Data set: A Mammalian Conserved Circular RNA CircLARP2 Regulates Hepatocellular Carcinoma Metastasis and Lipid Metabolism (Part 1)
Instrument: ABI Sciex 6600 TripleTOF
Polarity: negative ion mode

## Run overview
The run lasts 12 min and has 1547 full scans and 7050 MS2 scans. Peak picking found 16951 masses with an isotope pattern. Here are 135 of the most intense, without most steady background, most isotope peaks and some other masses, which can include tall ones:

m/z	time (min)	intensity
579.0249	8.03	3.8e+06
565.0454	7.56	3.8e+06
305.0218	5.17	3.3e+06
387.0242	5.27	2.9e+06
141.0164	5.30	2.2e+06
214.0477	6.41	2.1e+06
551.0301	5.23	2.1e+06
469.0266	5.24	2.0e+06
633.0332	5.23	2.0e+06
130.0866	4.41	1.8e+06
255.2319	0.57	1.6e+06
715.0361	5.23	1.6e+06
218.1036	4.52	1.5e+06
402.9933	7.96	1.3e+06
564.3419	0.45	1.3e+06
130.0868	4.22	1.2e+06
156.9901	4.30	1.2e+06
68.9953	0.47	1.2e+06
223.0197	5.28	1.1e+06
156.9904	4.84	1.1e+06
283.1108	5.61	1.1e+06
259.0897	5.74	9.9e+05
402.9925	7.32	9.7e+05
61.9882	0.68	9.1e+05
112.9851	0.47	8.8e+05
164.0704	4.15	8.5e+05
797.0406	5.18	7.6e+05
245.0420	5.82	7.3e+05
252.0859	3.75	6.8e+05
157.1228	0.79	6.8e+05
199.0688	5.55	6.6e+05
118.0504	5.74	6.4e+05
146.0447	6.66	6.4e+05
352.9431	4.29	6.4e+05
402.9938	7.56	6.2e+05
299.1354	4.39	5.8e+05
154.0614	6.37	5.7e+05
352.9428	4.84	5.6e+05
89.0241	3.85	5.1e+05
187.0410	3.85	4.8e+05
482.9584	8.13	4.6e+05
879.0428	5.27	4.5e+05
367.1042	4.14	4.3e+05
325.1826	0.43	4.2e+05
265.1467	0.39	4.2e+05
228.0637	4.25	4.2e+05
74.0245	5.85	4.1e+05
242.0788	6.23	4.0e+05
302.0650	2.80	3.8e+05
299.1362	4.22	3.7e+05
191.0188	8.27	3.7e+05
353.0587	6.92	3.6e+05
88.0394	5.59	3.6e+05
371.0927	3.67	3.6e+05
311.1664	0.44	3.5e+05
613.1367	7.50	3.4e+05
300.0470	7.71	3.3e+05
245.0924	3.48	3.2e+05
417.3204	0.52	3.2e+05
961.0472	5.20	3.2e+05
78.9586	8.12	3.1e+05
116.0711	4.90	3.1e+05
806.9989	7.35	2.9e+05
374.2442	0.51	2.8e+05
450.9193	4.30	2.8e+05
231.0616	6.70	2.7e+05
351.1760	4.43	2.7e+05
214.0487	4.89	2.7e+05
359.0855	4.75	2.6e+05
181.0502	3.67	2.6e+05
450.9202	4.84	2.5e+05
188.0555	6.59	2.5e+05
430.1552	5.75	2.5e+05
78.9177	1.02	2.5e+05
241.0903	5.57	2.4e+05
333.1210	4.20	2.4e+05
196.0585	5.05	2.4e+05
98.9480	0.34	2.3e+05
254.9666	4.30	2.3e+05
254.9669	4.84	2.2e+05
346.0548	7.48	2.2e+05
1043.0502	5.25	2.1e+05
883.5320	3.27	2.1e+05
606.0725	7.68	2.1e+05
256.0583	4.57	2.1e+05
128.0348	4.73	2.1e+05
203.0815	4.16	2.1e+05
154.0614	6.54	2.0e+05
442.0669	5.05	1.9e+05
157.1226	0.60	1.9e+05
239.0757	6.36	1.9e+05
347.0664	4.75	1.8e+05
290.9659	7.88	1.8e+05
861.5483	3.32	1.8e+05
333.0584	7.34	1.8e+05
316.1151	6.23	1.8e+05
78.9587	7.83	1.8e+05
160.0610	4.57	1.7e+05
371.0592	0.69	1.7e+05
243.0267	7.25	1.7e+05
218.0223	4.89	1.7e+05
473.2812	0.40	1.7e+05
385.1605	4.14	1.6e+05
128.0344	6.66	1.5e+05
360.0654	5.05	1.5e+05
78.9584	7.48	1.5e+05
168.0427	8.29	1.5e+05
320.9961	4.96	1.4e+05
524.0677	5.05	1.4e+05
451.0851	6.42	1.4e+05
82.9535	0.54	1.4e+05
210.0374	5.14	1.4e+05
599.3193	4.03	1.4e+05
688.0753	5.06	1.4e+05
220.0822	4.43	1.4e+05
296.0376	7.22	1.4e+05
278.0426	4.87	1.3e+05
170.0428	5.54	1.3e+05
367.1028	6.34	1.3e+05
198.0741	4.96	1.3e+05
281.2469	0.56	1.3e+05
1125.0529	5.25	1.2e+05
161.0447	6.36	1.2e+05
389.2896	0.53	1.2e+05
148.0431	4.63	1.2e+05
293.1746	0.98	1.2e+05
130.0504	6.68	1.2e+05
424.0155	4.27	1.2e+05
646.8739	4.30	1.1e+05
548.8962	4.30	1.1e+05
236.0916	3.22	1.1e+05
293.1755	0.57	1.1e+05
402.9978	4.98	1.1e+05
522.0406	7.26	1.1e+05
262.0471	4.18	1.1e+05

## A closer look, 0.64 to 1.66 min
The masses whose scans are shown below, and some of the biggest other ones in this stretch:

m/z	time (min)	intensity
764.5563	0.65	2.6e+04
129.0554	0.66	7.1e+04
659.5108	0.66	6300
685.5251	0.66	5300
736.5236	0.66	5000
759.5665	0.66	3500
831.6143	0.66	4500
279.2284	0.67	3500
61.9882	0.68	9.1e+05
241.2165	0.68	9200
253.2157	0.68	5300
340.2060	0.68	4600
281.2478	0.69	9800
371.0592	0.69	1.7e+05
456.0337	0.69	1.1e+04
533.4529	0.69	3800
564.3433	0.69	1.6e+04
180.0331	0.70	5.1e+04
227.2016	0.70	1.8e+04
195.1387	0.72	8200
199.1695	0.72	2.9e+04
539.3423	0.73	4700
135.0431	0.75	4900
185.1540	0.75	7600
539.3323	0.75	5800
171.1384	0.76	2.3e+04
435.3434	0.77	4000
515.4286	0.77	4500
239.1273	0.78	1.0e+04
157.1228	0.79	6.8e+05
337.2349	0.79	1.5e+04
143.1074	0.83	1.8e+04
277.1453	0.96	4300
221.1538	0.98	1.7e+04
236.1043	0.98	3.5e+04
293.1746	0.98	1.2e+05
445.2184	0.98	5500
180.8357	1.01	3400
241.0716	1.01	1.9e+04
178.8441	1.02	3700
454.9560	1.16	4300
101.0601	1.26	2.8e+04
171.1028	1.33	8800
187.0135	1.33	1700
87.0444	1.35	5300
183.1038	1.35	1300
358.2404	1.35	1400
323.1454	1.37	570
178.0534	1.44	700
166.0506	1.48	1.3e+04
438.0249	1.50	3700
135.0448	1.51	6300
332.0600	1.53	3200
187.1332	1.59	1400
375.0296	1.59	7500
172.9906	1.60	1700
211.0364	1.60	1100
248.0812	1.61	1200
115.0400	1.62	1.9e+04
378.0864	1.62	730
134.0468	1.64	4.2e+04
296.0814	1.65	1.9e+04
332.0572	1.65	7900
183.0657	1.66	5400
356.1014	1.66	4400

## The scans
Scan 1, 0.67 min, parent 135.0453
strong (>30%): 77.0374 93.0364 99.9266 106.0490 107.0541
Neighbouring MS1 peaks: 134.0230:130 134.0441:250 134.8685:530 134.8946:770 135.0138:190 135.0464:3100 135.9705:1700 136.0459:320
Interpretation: C8H7O2-; most likely C8H8O2 as [M-H]-. No structure assigned. Some main peaks are unassigned, so the spectrum may be mixed.

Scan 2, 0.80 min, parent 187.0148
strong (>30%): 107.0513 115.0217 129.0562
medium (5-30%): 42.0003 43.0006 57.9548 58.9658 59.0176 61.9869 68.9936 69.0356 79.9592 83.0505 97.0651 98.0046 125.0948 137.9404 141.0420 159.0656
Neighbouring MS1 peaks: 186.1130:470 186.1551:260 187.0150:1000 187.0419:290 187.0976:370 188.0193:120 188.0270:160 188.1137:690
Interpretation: Tentative composition C8H8ClO3-. This ion alone may not settle the call. Some main peaks are unassigned, so the spectrum may be mixed.

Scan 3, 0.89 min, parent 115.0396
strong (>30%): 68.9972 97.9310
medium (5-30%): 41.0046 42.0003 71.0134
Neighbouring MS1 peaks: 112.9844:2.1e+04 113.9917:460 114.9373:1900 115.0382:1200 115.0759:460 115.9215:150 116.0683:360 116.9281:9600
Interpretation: Tentative composition C5H7O3-. This scan alone may not settle the call. Some main peaks are unassigned, so the spectrum may be mixed. The spectrum may be mixed.

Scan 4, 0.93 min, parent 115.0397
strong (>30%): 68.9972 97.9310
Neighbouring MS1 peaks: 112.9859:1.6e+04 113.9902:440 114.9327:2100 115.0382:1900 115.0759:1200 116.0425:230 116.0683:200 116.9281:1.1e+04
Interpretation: Tentative composition C5H7O3-. This scan alone may not settle the call. Some main peaks are unassigned, so the spectrum may be mixed. The spectrum may be mixed.

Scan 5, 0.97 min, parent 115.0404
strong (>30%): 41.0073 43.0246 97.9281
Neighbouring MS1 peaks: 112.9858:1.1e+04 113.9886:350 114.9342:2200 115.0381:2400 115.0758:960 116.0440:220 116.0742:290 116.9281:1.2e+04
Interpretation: Tentative composition C5H7O3-. Some main peaks are unassigned, so the spectrum may be mixed. The spectrum may be mixed.

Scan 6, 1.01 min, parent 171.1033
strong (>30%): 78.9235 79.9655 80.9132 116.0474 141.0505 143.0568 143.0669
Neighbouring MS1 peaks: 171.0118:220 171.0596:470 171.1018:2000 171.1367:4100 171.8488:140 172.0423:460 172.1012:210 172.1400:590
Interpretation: Composition C9H15O3-; not identified further. This scan alone may not settle the call. Some main peaks are unassigned, so the spectrum may be mixed. The spectrum may be mixed.

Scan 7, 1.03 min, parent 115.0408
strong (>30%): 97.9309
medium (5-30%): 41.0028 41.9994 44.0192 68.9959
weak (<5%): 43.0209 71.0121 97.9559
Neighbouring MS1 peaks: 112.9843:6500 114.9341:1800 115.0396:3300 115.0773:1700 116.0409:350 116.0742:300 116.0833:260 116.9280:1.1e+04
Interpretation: C5H7O3-; most likely C5H8O3 as [M-H]-. No structure assigned. Some main peaks are unassigned, so the spectrum may be mixed. The spectrum may be mixed.

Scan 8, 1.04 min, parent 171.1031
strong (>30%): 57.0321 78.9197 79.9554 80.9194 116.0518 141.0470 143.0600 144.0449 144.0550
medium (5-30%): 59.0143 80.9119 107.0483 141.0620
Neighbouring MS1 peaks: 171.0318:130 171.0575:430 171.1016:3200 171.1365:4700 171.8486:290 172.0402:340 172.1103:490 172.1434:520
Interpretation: Composition C9H15O3-; not identified further. This scan alone may not settle the call. Some main peaks are unassigned, so the spectrum may be mixed. The spectrum may be mixed.

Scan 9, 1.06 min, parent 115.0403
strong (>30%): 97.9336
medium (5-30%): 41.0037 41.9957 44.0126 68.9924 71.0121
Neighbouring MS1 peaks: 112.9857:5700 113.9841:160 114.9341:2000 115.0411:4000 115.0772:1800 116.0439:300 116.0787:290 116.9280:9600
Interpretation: Tentative composition C5H7O3-. Some main peaks are unassigned, so the spectrum may be mixed.

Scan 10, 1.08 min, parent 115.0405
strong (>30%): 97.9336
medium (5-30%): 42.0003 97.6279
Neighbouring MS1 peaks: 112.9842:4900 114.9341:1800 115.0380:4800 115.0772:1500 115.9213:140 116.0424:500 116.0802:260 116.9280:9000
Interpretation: Tentative composition C5H7O3-. This scan alone may not settle the call. Some main peaks are unassigned, so the spectrum may be mixed.

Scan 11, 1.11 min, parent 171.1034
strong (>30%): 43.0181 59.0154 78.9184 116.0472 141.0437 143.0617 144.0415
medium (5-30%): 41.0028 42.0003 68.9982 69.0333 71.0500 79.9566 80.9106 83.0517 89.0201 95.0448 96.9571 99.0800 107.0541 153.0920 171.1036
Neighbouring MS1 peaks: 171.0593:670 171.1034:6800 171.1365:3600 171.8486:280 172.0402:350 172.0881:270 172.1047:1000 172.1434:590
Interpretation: Composition C9H15O3-; not identified further. This scan alone may not settle the call. Some main peaks are unassigned, so the spectrum may be mixed.

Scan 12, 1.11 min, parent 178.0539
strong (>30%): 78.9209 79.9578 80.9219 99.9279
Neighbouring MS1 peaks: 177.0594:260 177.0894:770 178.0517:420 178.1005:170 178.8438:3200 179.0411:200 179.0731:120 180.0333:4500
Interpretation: Tentative composition C6H12NO3S-. Some main peaks are unassigned, so the spectrum may be mixed.

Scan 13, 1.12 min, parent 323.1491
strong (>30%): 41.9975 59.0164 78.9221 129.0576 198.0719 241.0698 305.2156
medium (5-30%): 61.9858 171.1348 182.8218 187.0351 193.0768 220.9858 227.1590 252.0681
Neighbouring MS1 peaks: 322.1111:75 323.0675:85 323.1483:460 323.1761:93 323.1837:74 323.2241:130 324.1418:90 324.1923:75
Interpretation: Tentative composition C17H23O6-. This ion alone may not settle the call. Some main peaks are unassigned, so the spectrum may be mixed. The spectrum may be mixed.

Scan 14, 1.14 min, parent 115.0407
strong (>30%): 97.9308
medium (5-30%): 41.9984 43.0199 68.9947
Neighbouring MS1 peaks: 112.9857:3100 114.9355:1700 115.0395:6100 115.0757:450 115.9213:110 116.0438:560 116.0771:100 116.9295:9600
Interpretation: C5H7O3-; most likely C5H8O3 as [M-H]-. No structure assigned. Some main peaks are unassigned, so the spectrum may be mixed.

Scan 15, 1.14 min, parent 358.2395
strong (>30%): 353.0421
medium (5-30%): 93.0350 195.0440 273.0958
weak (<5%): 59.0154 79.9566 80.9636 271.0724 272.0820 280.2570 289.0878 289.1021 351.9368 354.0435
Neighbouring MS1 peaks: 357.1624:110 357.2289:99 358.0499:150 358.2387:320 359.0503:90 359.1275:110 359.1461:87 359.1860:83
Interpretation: Composition C19H36NO3S-; not identified further. This scan alone may not settle the call. Some main peaks are unassigned, so the spectrum may be mixed. The spectrum may be mixed.

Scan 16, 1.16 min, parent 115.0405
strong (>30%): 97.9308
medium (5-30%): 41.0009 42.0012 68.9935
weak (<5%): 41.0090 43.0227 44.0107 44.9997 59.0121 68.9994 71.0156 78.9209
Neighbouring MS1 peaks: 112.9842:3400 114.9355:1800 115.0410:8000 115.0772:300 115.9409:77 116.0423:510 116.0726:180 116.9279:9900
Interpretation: C5H7O3-; most likely C5H8O3 as [M-H]-. No structure assigned. Some main peaks are unassigned, so the spectrum may be mixed.

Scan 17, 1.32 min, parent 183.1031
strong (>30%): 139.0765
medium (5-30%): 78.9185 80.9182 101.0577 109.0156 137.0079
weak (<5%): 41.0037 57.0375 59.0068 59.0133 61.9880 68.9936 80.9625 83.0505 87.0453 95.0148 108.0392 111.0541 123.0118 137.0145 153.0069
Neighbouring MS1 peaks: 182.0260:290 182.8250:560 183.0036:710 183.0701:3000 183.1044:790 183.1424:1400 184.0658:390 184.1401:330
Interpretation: Candidate ion formulas, none certain: C10H15O3- 0.31. The spectrum may be mixed.

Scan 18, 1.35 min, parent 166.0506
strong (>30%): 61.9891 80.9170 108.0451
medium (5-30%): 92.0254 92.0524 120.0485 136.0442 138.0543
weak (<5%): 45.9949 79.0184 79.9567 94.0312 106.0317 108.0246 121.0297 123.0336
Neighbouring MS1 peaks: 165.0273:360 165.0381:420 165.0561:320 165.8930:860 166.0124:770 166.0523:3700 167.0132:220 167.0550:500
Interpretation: Composition C8H8NO3-; not identified further.
Peak assignments:
  79.0184 C5H3O- (C3H5NO2 lost)
  108.0451 C6H6NO- (C2H2O2 lost)
  121.0297 C7H5O2- (CH3NO lost)

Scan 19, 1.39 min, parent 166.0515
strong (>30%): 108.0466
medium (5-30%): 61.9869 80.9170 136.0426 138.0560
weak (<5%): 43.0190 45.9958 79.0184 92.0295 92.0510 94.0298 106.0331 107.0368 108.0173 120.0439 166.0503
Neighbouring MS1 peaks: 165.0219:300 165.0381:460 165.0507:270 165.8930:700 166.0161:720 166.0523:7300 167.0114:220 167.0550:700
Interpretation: Level 3: C8H9NO3 | [M-H]- | Pyridoxal or isomer | Cc1ncc(CO)c(C=O)c1O.
Peak assignments:
  92.0510 C6H6N- (C2H2O3 lost)
  108.0466 C6H6NO- (C2H2O2 lost)
  138.0560 C7H8NO2- (CO lost)
  166.0503 C8H8NO3- (precursor)

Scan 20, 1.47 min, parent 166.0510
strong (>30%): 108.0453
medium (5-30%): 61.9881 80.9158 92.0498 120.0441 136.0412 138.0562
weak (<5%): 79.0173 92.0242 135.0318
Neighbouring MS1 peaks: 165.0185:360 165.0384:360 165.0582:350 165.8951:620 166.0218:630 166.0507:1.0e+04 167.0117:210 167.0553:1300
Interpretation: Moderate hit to Pyridoxal, Cc1ncc(CO)c(C=O)c1O; C8H9NO3 as [M-H]-. The formula is firmer than the structure.
Peak assignments:
  92.0498 C6H6N- (C2H2O3 lost)
  108.0453 C6H6NO- (C2H2O2 lost)
  120.0441 C7H6NO- (CH2O2 lost)
  136.0412 C7H6NO2- (CH2O lost)
  138.0562 C7H8NO2- (CO lost)

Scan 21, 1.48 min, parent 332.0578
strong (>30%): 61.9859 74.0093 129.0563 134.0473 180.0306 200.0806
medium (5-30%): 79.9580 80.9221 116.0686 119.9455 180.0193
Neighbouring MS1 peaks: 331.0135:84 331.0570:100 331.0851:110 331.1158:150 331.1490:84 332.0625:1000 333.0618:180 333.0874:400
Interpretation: Composition C11H15ClN5O3S-; not identified further. This ion alone may not settle the call.
Peak assignments:
  129.0563 C6H9O3-
  134.0473 C5H4N5- (C6H11ClO3S lost)

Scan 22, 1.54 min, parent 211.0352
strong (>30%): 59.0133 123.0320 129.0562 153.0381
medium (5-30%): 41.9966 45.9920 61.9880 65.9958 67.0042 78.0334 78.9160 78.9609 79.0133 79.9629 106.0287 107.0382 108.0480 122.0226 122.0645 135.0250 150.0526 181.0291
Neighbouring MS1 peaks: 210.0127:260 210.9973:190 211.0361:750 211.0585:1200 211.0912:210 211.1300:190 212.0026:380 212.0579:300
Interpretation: Small ions: 59.0133 C2H3O2-. The spectrum may be mixed.

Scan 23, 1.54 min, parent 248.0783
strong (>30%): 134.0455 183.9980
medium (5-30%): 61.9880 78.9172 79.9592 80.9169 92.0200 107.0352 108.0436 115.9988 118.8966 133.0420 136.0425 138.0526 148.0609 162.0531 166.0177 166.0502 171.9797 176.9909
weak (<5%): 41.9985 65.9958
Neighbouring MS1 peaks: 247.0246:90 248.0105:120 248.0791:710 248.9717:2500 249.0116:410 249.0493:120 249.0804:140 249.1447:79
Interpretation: Composition C10H10N5O3-; not identified further. This scan alone may not settle the call.
Peak assignments:
  107.0352 C4H3N4- (C6H7NO3 lost)
  133.0420 C7H5N2O- (C3H5N3O2 lost)
  166.0502 C8H8NO3- (C2H2N4 lost)

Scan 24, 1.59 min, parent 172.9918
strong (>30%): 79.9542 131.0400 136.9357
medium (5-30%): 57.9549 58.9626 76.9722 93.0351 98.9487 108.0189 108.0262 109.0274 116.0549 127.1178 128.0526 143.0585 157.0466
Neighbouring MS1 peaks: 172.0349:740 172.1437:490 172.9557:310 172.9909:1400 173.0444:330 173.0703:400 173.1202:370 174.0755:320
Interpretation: Tentative composition C6H5O4S-. Some main peaks are unassigned, so the spectrum may be mixed. The spectrum may be mixed.

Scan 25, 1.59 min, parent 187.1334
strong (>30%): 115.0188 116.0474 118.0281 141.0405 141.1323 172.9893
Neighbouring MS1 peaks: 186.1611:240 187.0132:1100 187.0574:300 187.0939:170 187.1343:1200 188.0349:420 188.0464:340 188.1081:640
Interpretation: Tentative composition C10H19O3-. Some main peaks are unassigned, so the spectrum may be mixed. The spectrum may be mixed.

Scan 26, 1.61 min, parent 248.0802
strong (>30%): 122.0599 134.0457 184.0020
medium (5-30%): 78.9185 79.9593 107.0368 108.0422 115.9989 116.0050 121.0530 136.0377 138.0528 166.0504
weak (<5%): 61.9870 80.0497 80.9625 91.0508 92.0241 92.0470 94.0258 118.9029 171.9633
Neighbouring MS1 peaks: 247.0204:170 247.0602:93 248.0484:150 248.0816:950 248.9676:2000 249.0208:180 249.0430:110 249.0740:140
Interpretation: C10H10N5O3-; most likely C10H11N5O3 as [M-H]-. No structure assigned. This scan alone may not settle the call.
Peak assignments:
  80.0497 C5H6N- (C5H4N4O3 lost)
  92.0241 C4H2N3- (C6H8N2O3 lost)
  107.0368 C4H3N4- (C6H7NO3 lost)
  166.0504 C8H8NO3- (C2H2N4 lost)
Possible structures for C10H11N5O3 [M-H]- (probability):
  Nc1ncnc2c1ncn2C1OC(CO)C2OC21 9%
  5-(6-aminopurin-9-yl)-3-hydroxyoxolane-2-carbaldehyde, Nc1ncnc2c1ncn2C1CC(O)C(C=O)O1 6%
  Nc1ncnc2c3n(nc12)CC1OC3C(O)C1O 6%
  8,5'-Cyclo-2'-deoxyadenosine, Nc1ncnc2c1nc1n2C2CC(O)C(O2)C1O 5%
  5-(6-aminopurin-9-yl)-4-hydroxyoxolane-2-carbaldehyde, Nc1ncnc2c1ncn2C1OC(C=O)CC1O 3%
  something else 71%

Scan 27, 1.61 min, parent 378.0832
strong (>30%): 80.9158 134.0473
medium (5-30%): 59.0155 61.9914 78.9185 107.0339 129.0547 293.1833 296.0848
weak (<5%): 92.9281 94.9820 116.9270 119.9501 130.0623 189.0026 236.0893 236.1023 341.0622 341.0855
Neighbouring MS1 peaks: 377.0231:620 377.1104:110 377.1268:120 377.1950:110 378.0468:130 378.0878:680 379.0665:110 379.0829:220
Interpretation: Tentative composition C13H17N5NaO5S-. This ion alone may not settle the call.
Peak assignments:
  134.0473 C5H4N5-
  296.0848 C11H14N5O3S- (C2H3NaO2 lost)

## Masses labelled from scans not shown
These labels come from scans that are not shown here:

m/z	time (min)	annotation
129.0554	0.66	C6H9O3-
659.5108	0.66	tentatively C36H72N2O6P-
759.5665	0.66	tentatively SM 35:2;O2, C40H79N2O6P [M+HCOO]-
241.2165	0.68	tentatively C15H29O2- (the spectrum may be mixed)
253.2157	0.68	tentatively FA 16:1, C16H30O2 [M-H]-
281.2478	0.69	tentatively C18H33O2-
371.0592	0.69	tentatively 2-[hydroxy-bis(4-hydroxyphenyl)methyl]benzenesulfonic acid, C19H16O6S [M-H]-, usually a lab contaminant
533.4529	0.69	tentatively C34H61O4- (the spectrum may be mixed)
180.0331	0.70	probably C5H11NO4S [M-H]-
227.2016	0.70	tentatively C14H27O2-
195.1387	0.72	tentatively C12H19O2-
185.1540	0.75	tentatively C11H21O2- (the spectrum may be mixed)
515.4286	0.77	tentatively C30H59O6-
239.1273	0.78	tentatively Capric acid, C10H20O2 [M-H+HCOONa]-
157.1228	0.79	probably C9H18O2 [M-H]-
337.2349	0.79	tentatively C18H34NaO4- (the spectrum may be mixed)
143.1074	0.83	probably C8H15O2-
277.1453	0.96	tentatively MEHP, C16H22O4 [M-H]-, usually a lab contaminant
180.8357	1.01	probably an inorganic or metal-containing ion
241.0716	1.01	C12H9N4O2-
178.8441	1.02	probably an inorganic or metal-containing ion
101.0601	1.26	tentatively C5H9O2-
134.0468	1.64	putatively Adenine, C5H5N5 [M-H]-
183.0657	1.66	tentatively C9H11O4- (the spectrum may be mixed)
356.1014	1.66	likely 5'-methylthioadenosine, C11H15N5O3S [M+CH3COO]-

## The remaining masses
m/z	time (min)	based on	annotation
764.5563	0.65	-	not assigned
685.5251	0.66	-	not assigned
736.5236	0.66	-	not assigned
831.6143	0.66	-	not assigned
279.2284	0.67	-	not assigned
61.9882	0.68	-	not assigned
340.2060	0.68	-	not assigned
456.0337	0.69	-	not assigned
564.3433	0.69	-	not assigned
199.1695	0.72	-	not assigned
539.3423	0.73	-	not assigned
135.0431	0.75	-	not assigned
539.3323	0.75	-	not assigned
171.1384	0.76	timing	probably [M-H]- of the molecule that gives 239.1273 (tentatively Capric acid)
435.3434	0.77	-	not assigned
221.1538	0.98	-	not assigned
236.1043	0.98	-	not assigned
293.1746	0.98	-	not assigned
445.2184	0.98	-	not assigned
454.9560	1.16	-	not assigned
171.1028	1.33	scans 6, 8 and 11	probably C9H15O3- (the spectrum may be mixed)
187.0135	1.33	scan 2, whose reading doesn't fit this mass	not assigned
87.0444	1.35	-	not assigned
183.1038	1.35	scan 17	not assigned
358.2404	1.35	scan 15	probably C19H36NO3S- (the spectrum may be mixed)
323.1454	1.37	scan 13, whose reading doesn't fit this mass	not assigned
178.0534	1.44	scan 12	tentatively C6H12NO3S- (the spectrum may be mixed)
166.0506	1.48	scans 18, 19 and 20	tentatively Pyridoxal or an isomer, C8H9NO3 [M-H]-
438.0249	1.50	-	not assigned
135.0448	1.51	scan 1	probably C8H8O2 [M-H]- (the spectrum may be mixed)
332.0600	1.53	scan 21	probably C11H15ClN5O3S-
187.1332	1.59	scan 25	tentatively C10H19O3- (the spectrum may be mixed)
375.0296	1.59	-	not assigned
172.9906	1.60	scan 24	tentatively C6H5O4S- (the spectrum may be mixed)
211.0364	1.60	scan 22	not assigned
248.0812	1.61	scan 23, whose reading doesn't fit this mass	not assigned
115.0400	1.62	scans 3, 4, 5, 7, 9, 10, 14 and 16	probably C5H8O3 [M-H]- (the spectrum may be mixed)
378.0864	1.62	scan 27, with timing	probably [M-H+CH3COONa]- of the molecule that gives 356.1014 (likely 5'-methylthioadenosine)
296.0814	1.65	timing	probably [M-H]- of the molecule that gives 356.1014 (likely 5'-methylthioadenosine)
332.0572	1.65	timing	probably [M+Cl]- of the molecule that gives 356.1014 (likely 5'-methylthioadenosine)

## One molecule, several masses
- At 0.78 min, 2 masses probably come from one molecule, tentatively Capric acid (C10H20O2): 239.1273 [M-H+HCOONa]- and 171.1384 [M-H]-.
- At 1.66 min, 4 masses probably come from one molecule, likely 5'-methylthioadenosine (C11H15N5O3S): 356.1014 [M+CH3COO]-, 296.0814 [M-H]-, 332.0572 [M+Cl]- and 378.0864 [M-H+CH3COONa]-.